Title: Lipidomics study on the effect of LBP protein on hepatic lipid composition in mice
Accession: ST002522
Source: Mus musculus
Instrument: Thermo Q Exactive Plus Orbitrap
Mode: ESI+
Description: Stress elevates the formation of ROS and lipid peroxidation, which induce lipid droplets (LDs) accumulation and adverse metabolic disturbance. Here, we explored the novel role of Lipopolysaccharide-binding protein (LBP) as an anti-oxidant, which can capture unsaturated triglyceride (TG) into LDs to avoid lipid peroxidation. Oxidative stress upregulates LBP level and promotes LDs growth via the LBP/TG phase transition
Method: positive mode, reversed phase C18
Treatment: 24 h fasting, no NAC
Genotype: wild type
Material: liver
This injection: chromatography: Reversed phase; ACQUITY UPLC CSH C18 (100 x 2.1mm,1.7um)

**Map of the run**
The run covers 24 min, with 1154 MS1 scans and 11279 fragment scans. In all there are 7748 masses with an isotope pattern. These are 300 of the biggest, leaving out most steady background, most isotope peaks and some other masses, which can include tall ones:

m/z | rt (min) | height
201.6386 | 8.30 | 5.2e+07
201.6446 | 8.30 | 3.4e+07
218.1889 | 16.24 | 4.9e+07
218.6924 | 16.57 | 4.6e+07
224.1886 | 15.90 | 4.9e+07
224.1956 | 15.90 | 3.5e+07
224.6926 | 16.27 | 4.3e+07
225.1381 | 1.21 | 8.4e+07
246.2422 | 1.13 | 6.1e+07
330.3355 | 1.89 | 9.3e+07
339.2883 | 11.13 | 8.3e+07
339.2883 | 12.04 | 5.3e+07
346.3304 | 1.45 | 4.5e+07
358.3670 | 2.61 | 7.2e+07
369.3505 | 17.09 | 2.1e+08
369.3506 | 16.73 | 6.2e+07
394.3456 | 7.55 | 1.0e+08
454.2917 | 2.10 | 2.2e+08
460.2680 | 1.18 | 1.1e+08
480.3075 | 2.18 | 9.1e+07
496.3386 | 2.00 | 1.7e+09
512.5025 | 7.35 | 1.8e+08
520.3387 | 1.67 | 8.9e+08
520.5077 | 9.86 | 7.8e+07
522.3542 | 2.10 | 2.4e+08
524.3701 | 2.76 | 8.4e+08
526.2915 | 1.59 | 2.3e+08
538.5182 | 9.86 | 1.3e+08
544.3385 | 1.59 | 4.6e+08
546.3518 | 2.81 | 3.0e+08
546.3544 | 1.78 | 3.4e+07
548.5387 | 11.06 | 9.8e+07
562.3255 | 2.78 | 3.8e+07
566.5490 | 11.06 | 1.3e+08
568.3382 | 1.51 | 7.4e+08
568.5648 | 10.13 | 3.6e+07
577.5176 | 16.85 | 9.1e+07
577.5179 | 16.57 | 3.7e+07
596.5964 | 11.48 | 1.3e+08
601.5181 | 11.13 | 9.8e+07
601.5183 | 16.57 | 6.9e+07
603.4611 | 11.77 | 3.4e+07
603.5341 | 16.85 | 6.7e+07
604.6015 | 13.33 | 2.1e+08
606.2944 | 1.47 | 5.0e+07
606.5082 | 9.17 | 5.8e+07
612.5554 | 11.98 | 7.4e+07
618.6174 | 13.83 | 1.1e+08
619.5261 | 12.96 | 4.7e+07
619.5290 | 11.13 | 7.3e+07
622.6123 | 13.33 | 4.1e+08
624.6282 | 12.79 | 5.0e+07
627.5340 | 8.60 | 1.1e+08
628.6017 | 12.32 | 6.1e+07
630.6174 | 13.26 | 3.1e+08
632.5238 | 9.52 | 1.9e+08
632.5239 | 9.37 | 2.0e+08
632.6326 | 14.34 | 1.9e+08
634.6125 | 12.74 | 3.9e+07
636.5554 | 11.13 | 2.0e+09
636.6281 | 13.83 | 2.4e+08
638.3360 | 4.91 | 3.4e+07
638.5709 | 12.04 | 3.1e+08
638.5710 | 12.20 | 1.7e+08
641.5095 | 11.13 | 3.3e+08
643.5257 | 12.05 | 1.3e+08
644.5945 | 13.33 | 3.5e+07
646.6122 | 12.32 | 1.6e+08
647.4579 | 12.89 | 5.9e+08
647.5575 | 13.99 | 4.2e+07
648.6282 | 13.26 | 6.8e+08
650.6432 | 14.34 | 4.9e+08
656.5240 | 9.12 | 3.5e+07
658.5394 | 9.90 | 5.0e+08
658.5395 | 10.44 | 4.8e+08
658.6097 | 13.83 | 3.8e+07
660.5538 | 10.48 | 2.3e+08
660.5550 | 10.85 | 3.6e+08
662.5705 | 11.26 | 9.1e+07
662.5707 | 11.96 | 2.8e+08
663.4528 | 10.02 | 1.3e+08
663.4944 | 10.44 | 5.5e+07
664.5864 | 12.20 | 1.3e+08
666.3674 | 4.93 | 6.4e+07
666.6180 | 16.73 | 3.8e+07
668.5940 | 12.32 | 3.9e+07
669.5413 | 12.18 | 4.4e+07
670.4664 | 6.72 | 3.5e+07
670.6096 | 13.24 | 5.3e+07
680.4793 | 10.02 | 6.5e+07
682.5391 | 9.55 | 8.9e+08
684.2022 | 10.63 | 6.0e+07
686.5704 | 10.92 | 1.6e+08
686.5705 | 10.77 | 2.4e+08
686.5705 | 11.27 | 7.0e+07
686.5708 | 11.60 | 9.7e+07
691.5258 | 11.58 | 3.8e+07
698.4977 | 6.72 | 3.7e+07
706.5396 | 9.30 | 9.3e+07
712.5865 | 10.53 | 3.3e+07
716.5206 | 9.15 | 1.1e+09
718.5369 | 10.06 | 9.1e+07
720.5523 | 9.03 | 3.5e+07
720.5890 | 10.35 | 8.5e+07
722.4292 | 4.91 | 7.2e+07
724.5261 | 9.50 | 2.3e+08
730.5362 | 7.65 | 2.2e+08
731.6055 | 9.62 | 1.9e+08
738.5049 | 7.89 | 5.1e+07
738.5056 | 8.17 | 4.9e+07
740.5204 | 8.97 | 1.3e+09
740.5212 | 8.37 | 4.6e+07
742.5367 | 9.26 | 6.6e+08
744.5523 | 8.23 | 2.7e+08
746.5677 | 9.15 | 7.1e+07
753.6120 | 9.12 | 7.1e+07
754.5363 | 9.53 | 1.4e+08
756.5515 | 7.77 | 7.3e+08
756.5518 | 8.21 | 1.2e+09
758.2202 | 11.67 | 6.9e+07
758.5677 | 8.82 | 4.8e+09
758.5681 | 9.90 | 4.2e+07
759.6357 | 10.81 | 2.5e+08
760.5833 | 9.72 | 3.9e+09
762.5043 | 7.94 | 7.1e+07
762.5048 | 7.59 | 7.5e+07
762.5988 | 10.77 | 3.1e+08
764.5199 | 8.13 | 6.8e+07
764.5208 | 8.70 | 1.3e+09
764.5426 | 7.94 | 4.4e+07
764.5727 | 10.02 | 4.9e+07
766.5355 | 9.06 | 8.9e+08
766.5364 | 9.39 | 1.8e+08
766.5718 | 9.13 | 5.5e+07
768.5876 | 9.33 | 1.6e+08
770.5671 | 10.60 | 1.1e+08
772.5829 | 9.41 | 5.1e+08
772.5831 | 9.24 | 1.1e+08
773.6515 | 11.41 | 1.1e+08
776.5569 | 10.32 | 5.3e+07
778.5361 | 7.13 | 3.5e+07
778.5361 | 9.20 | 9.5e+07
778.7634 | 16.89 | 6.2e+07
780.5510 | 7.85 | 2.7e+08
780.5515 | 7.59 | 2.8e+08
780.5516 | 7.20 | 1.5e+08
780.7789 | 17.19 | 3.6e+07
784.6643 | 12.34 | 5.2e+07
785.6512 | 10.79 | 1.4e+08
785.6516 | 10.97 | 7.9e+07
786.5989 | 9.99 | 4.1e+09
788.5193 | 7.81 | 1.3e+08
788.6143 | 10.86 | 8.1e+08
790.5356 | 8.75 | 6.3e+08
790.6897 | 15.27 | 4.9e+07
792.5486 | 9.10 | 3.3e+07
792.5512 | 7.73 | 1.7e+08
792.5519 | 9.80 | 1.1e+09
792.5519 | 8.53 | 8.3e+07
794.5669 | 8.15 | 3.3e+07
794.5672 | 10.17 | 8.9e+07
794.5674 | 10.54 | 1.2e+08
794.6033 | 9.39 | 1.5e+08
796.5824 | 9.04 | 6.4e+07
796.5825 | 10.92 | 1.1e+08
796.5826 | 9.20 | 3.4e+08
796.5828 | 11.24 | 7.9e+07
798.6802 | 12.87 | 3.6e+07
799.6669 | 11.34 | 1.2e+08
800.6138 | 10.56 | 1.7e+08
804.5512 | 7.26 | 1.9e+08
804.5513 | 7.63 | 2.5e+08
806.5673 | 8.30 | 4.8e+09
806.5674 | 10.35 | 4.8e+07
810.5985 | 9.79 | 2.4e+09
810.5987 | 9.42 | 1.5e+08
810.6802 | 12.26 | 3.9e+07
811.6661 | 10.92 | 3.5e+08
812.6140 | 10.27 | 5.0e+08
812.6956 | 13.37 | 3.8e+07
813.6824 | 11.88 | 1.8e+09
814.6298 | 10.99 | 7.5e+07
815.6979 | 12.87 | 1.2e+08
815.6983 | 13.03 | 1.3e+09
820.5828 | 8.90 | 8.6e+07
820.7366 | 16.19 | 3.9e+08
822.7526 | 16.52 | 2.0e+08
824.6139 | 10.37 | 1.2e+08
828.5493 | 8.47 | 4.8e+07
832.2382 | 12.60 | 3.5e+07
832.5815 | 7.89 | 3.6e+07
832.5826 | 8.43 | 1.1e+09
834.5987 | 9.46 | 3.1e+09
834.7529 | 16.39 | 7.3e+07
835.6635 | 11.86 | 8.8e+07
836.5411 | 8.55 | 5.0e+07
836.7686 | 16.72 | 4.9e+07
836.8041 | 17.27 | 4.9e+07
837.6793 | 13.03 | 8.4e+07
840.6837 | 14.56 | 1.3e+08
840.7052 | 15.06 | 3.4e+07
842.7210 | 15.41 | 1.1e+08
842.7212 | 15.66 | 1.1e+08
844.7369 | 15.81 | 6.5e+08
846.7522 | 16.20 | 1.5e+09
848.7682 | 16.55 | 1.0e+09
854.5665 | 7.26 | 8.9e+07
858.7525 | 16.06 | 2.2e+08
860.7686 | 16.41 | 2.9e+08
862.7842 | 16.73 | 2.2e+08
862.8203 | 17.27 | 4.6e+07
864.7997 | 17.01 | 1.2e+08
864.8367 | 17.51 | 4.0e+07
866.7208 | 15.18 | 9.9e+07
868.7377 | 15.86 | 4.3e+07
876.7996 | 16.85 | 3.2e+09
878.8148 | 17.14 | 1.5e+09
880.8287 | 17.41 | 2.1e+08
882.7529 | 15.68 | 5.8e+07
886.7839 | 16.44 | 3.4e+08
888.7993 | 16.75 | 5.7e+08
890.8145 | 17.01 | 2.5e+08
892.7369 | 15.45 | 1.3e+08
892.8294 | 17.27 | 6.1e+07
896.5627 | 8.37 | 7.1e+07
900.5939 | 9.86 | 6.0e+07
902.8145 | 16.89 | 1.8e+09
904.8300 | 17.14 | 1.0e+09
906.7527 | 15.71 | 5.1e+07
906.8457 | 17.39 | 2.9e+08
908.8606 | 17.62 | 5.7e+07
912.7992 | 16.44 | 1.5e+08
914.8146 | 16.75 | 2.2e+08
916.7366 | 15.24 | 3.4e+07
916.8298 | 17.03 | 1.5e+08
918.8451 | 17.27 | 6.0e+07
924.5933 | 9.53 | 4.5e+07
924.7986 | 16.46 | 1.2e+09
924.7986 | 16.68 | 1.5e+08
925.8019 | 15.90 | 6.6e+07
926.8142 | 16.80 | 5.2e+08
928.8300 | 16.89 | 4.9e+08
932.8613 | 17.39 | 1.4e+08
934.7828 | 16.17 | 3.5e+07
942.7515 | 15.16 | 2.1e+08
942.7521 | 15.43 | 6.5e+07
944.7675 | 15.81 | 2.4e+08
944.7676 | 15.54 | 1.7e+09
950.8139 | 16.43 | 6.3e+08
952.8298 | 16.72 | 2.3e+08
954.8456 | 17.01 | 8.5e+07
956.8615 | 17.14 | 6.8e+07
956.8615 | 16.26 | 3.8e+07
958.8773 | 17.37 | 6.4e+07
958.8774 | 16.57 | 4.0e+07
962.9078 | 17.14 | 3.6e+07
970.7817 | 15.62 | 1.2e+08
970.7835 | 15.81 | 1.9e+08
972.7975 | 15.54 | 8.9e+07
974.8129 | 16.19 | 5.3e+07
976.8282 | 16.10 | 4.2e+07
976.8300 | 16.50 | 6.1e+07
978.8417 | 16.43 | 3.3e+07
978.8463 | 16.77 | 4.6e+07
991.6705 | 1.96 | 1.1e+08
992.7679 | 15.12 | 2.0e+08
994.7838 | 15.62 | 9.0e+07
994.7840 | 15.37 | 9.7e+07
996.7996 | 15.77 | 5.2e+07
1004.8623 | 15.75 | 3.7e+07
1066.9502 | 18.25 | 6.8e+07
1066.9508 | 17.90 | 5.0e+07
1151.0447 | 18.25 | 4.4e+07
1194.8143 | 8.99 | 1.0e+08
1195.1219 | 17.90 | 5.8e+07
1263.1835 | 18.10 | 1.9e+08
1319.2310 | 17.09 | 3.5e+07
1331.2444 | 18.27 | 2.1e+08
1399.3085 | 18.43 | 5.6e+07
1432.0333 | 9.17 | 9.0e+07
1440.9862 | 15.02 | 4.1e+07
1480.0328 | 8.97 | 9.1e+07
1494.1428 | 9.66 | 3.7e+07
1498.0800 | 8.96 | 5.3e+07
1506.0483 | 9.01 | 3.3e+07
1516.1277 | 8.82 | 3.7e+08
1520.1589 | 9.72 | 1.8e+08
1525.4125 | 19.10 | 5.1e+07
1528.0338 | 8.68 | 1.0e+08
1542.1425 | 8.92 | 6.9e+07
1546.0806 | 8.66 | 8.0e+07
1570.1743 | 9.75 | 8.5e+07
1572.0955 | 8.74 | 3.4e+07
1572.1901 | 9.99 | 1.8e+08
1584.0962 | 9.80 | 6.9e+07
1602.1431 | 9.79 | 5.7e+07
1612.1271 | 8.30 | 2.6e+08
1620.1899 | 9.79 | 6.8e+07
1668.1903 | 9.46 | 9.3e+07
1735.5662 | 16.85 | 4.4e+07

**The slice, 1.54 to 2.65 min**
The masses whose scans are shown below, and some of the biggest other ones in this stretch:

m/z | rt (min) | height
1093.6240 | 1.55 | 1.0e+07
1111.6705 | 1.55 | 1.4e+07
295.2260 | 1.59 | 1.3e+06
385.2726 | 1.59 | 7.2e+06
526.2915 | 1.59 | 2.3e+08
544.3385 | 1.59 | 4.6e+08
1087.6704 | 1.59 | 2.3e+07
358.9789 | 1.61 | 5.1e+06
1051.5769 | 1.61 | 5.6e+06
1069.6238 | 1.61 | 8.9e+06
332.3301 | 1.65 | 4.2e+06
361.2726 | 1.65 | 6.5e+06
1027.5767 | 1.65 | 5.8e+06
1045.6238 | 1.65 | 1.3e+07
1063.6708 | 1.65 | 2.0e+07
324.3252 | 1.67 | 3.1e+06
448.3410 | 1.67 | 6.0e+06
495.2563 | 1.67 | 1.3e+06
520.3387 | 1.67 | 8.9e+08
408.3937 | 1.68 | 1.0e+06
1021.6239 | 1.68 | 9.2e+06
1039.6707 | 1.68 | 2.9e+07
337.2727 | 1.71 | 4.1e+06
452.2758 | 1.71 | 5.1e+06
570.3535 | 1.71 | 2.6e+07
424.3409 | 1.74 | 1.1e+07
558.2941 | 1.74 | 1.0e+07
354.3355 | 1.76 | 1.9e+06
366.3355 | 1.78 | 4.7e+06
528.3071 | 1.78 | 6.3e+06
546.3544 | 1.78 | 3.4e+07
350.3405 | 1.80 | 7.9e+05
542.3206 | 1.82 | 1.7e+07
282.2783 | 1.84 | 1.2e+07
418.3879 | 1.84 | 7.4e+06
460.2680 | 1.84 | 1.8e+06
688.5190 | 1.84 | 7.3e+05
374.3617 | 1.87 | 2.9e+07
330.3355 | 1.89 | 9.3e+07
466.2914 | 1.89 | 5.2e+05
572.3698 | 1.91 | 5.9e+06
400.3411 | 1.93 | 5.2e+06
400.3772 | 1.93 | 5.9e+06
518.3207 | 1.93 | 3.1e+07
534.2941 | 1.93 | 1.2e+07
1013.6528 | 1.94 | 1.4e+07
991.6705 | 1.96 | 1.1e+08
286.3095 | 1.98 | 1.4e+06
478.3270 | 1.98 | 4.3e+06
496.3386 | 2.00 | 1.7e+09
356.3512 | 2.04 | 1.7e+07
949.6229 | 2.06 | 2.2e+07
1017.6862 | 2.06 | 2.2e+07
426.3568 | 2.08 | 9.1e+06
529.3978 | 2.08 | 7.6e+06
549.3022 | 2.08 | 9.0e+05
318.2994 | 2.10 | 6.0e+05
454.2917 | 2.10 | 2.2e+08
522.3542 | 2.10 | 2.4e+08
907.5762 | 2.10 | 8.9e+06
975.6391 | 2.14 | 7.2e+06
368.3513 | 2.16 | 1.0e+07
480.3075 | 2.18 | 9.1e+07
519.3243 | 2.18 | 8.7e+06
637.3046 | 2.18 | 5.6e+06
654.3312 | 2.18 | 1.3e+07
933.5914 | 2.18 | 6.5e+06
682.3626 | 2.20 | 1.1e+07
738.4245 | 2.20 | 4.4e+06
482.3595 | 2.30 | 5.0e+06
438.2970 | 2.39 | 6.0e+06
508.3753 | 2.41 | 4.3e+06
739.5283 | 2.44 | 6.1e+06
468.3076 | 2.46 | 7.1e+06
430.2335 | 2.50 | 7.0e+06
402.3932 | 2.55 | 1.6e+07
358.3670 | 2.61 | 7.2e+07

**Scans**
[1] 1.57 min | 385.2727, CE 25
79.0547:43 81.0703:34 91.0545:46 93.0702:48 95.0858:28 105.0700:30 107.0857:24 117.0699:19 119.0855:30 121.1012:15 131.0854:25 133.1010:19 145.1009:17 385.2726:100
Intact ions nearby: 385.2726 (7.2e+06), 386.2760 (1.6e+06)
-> Ion formula C25H37O3+; adduct and structure open.

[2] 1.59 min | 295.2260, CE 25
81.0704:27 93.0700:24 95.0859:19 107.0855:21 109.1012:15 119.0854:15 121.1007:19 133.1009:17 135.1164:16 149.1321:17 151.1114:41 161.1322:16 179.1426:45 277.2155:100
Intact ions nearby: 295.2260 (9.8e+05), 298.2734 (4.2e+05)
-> C18H31O3+; most likely C18H30O3 as [M+H]+. No structure assigned.

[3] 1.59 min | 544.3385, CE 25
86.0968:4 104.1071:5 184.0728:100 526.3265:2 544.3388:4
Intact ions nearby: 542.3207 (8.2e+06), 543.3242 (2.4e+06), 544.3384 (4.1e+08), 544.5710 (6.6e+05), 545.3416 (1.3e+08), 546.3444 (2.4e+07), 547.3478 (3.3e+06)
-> lysophosphatidylcholine; LPC 20:4; C28H50NO7P; [M+H]+.

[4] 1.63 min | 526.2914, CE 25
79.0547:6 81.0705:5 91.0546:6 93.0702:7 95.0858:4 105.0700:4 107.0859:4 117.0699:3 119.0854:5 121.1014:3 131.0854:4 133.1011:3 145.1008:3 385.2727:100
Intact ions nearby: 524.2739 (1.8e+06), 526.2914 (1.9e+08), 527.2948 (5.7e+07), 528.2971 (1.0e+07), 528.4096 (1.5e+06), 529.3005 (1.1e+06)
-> lysophosphatidylethanolamine; LPE 22:6; C27H44NO7P; [M+H]+. Double-bond position and branching are not determined.

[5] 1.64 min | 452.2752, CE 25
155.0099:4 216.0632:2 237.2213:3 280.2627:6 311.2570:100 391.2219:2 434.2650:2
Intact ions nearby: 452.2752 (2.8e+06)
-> Fragments are those of a lysophosphatidylethanolamine. Mass fits LPE 16:1, C21H42NO7P, as [M+H]+.

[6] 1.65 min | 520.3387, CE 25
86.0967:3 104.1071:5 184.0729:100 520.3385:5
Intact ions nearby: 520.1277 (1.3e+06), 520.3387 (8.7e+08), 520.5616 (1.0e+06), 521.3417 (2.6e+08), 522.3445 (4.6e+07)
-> Lipid: LPC 18:2 (C26H50NO7P, [M+H]+).

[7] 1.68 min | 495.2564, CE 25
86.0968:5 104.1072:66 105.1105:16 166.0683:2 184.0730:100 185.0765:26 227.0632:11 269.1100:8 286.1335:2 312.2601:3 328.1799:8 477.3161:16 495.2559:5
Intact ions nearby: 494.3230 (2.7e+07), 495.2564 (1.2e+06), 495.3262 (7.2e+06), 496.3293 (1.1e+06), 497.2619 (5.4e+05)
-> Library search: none. Formula: undetermined. Fragments with one fitting formula: 104.1072 C5H14NO+, 86.0968 C5H12N+. Possible markers: 104.1072 (choline). The spectrum may be mixed.

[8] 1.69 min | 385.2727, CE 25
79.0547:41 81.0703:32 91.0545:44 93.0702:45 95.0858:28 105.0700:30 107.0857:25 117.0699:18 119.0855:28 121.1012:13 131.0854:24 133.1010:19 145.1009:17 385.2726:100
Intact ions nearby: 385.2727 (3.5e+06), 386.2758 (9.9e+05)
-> Ion formula C25H37O3+; adduct and structure open.

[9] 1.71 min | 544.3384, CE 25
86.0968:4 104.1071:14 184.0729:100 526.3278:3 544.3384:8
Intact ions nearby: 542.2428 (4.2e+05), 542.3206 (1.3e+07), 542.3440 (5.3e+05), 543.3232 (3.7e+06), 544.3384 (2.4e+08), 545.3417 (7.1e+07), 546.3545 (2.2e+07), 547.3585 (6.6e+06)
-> LPC 20:4, C28H50NO7P, [M+H]+; lysophosphatidylcholine by its class-specific fragments.

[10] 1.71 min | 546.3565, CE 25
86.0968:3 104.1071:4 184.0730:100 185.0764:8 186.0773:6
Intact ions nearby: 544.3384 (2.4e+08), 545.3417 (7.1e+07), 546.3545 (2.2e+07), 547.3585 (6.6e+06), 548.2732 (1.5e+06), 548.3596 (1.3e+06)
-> lysophosphatidylcholine; LPC 20:3; C28H52NO7P; [M+H]+.

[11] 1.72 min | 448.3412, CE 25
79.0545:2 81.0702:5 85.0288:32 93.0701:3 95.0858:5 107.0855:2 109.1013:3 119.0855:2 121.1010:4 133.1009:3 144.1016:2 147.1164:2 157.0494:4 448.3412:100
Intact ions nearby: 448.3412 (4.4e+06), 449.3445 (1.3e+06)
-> Level 3: CAR 20:4 | C27H45NO4 | [M+H]+.

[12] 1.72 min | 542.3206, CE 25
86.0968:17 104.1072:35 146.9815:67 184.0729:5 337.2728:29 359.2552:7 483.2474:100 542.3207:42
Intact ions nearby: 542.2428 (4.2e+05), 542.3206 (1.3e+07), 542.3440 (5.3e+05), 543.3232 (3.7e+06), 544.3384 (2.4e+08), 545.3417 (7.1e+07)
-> C26H50NNaO7P+; most likely C26H50NO7P as [M+Na]+. No structure assigned. Class: Glycerophospholipids.

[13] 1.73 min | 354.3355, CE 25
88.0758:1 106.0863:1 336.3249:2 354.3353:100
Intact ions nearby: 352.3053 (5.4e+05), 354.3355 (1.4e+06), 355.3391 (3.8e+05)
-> Ion formula C22H44NO2+; adduct and structure open.

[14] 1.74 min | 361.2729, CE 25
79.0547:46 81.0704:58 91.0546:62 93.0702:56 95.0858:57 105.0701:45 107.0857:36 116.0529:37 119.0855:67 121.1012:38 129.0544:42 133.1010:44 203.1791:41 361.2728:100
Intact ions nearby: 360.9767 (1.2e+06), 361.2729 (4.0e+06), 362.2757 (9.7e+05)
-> Ion formula C23H37O3+; adduct and structure open.

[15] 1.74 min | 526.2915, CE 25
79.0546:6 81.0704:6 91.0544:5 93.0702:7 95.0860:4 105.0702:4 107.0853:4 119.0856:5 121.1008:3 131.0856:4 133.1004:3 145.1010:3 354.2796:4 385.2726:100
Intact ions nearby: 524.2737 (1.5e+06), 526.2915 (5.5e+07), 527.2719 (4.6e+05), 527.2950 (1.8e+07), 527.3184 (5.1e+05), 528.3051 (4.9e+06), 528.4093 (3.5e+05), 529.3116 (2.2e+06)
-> Level 3: LPE 22:6 | C27H44NO7P | [M+H]+.

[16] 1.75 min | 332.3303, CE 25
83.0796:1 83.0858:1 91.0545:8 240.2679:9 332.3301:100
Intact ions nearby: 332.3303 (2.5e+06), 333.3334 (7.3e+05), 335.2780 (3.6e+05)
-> [M]+ of C23H42N: Benzyl-dimethyl-tetradecylammonium, CCCCCCCCCCCCCC[N+](C)(C)Cc1ccccc1, or an isomer much like it. Class: Benzene and substituted derivatives.

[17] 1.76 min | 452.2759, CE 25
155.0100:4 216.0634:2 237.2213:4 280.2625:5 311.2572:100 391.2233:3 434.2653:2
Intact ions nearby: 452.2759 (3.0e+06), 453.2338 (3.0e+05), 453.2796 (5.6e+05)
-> Lipid: LPE 16:1 (C21H42NO7P, [M+H]+).

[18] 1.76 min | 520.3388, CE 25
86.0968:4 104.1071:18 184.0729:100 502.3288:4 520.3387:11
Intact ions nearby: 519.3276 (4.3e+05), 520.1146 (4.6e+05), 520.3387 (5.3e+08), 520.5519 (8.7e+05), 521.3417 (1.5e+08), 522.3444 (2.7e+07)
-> lysophosphatidylcholine; LPC 18:2; C26H50NO7P; [M+H]+.

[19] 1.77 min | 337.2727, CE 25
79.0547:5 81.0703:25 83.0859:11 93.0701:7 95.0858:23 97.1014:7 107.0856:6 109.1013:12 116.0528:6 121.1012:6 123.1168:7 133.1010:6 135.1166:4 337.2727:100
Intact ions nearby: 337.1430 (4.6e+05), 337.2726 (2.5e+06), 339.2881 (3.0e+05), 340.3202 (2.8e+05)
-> Ion formula C21H37O3+; adduct and structure open.

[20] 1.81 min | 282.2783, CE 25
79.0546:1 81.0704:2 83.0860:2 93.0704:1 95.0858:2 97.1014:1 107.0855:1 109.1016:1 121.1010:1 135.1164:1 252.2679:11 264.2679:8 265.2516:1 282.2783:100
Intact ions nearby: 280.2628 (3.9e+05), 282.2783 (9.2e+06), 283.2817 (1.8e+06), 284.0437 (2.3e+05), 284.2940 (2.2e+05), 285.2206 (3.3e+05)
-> Ion formula C18H36NO+; adduct and structure open.

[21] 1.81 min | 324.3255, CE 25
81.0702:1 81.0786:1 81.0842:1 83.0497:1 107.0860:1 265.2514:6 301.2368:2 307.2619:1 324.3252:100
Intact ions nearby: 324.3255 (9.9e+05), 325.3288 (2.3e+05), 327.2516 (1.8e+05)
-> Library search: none. Formula: undetermined. Fragments with one fitting formula: 107.0860 C8H11+, 83.0497 C5H7O+, 81.0702 C6H9+.

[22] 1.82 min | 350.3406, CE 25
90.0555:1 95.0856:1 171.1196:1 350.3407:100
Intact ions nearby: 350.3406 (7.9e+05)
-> Tentative composition C23H44NO+. This ion alone may not settle the call.

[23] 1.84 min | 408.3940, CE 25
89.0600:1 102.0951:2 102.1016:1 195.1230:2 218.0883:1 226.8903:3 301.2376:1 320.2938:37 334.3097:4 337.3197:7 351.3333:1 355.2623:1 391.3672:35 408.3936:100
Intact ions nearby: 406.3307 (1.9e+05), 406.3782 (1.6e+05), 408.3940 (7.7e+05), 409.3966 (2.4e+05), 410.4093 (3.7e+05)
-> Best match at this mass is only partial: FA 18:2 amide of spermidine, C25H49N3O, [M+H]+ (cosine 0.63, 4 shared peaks). Tentative formulas, best first: C25H50N3O+, score 0.93. If right, neutral C25H49N3O, [M+H]+.

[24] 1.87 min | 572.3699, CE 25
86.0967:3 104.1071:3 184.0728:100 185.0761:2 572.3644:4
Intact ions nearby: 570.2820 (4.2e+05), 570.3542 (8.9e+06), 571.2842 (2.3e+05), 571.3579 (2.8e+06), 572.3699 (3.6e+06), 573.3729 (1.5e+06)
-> Level 3: LPC 22:4 | C30H54NO7P | [M+H]+.

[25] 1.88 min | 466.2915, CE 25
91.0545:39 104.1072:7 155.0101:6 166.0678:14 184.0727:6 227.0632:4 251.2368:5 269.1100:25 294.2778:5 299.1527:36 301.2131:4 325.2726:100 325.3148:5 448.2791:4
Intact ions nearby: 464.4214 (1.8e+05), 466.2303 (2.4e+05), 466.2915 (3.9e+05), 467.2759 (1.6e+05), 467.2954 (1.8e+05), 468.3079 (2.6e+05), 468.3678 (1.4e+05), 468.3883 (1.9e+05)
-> Ion formula C22H45NO7P+; adduct and structure open.

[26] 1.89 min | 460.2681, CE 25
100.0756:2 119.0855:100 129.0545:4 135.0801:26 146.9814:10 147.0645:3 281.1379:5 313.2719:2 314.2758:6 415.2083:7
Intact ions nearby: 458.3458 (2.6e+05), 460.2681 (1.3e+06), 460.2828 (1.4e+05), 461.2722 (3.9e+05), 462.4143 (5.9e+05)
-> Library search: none. Tentative formulas, best first: C26H38NO6+, score 0.67. Fragments with one fitting formula: 119.0855 C9H11+.

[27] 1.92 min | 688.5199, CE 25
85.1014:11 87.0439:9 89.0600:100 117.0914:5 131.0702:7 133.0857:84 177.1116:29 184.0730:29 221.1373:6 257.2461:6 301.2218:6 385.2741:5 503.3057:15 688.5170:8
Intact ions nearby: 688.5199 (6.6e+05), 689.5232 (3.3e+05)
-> C34H74NO12+; most likely C34H70O12 as [M+NH4]+. No structure assigned. Class: Organooxygen compounds.
Possible structures for C34H70O12 [M+NH4]+ (probability):
- CCCCCCCCCCCCOCCOCCOCCOCCOCCOCCOCCOCCOCCOCCOCCO, p=36%
- CCCCCCCCCCC(C)OCCOCCOCCOCCOCCOCCOCCOCCOCCOCCOCCO (in silico), p=4%
- something else, p=60%

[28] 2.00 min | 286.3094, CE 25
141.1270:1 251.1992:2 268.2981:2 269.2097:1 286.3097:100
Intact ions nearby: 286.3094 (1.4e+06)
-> Ion formula C18H40NO+; adduct and structure open. This scan alone may not settle the call.

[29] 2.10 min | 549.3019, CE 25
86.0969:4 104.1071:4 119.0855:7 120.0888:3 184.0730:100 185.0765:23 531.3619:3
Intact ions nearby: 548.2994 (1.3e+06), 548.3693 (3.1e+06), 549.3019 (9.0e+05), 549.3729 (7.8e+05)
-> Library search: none. Formula: undetermined. Fragments with one fitting formula: 119.0855 C9H11+.

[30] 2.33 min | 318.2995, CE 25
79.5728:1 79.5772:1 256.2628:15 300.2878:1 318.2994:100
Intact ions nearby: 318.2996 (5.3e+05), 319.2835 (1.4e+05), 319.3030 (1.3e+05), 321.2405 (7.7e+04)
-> Ion formula C18H40NO3+; adduct and structure open. Class: Organonitrogen compounds.

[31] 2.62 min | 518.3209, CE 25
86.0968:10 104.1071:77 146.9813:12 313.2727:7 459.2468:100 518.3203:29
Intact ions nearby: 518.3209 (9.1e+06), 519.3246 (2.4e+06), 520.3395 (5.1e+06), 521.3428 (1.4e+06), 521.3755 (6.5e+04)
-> [M+Na]+ of LPC 16:0, C24H50NO7P; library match, given at the level the spectrum supports. (lysophosphatidylcholine)

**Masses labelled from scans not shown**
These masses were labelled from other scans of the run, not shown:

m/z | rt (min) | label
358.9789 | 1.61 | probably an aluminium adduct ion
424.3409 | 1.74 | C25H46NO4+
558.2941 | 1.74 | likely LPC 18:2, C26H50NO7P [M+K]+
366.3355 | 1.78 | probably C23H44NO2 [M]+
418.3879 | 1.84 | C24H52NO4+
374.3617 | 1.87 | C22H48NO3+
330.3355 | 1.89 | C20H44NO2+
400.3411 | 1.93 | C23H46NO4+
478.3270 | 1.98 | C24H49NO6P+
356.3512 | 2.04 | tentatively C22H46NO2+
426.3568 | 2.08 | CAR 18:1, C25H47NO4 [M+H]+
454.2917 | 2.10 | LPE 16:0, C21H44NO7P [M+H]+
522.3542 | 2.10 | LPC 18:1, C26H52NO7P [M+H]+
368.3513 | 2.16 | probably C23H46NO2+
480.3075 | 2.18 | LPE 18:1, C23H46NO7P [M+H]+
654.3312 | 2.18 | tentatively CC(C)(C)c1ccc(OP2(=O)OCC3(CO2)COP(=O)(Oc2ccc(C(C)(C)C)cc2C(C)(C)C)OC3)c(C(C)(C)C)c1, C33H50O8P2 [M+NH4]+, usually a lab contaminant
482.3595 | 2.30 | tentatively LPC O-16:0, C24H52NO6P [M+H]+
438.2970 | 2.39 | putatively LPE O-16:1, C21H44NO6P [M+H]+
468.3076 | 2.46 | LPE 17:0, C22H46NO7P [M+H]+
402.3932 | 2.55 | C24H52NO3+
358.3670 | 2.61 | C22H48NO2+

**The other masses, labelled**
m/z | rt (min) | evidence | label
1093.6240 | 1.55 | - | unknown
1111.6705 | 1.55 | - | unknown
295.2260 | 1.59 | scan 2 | probably C18H30O3 [M+H]+
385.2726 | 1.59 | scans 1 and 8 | C25H37O3+
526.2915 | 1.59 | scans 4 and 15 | LPE 22:6, C27H44NO7P [M+H]+
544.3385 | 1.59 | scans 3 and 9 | LPC 20:4, C28H50NO7P [M+H]+
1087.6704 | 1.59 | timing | probably [2M+H]+ of the molecule that gives 544.3385 (LPC 20:4)
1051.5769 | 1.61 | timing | probably [2M+H]+ of the molecule that gives 526.2915 (LPE 22:6)
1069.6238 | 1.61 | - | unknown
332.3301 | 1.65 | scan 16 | Benzyl-dimethyl-tetradecylammonium or an isomer, C23H42N [M]+, usually a lab contaminant
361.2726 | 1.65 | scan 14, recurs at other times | C23H37O3+ (perhaps background, or a peak's tail)
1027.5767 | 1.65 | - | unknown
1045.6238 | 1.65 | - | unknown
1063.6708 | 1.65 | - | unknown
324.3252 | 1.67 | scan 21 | unknown
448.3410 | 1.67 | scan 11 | CAR 20:4, C27H45NO4 [M+H]+
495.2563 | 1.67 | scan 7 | unknown
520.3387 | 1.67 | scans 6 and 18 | LPC 18:2, C26H50NO7P [M+H]+
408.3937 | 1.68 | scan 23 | unknown
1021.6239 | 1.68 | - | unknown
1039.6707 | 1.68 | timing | probably [2M+H]+ of the molecule that gives 520.3387 (LPC 18:2)
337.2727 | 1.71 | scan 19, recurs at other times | C21H37O3+ (perhaps background, or a peak's tail)
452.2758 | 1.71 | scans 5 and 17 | LPE 16:1, C21H42NO7P [M+H]+
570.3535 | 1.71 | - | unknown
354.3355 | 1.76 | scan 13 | probably C22H44NO2+
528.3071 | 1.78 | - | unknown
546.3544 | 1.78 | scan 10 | LPC 20:3, C28H52NO7P [M+H]+
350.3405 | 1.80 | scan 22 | tentatively C23H44NO+
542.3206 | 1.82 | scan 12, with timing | probably [M+Na]+ of the molecule that gives 558.2941 (likely LPC 18:2)
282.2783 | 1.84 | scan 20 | C18H36NO+
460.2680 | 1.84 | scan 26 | unknown
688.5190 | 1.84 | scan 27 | probably C34H70O12 [M+NH4]+
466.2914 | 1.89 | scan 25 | probably C22H45NO7P+
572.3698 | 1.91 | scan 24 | LPC 22:4, C30H54NO7P [M+H]+
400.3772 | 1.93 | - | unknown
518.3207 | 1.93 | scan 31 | putatively LPC 16:0, C24H50NO7P [M+Na]+
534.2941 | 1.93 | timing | probably [M+K]+ of the molecule that gives 518.3207 (putatively LPC 16:0)
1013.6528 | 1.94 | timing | probably [2M+Na]+ of the molecule that gives 518.3207 (putatively LPC 16:0)
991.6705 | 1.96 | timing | probably [2M+H]+ of the molecule that gives 518.3207 (putatively LPC 16:0)
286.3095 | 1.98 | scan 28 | probably C18H40NO+
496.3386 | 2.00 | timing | probably [M+H]+ of the molecule that gives 518.3207 (putatively LPC 16:0)
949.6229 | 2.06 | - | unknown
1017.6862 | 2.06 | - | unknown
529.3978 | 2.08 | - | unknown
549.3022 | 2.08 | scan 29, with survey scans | probably an isotope peak of 548.2993
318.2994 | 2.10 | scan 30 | C18H40NO3+
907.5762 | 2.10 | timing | probably [2M+H]+ of the molecule that gives 454.2917 (LPE 16:0)
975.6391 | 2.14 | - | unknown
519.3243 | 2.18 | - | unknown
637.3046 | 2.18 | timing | probably [M+H]+ of the molecule that gives 654.3312 (C33H50O8P2), usually a lab contaminant
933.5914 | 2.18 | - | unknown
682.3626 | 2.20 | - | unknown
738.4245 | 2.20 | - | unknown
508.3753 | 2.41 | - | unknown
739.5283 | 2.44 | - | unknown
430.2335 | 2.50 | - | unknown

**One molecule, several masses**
- At 1.59 min, 2 masses probably come from one molecule, LPC 20:4 (C28H50NO7P): 544.3385 [M+H]+ and 1087.6704 [2M+H]+.
- At 1.59 min, 2 masses probably come from one molecule, LPE 22:6 (C27H44NO7P): 526.2915 [M+H]+ and 1051.5769 [2M+H]+.
- At 1.67 min, 2 masses probably come from one molecule, LPC 18:2 (C26H50NO7P): 520.3387 [M+H]+ and 1039.6707 [2M+H]+.
- At 1.74 min, 2 masses probably come from one molecule, likely LPC 18:2 (C26H50NO7P): 558.2941 [M+K]+ and 542.3206 [M+Na]+.
- At 1.93 min, 5 masses probably come from one molecule, putatively LPC 16:0 (C24H50NO7P): 518.3207 [M+Na]+, 496.3386 [M+H]+, 534.2941 [M+K]+, 991.6705 [2M+H]+ and 1013.6528 [2M+Na]+.
- At 2.10 min, 2 masses probably come from one molecule, LPE 16:0 (C21H44NO7P): 454.2917 [M+H]+ and 907.5762 [2M+H]+.
- At 2.18 min, 2 masses probably come from one molecule, tentatively CC(C)(C)c1ccc(OP2(=O)OCC3(CO2)COP(=O)(Oc2ccc(C(C)(C)C)cc2C(C)(C)C)OC3)c(C(C)(C)C)c1 (C33H50O8P2), usually a lab contaminant: 654.3312 [M+NH4]+ and 637.3046 [M+H]+.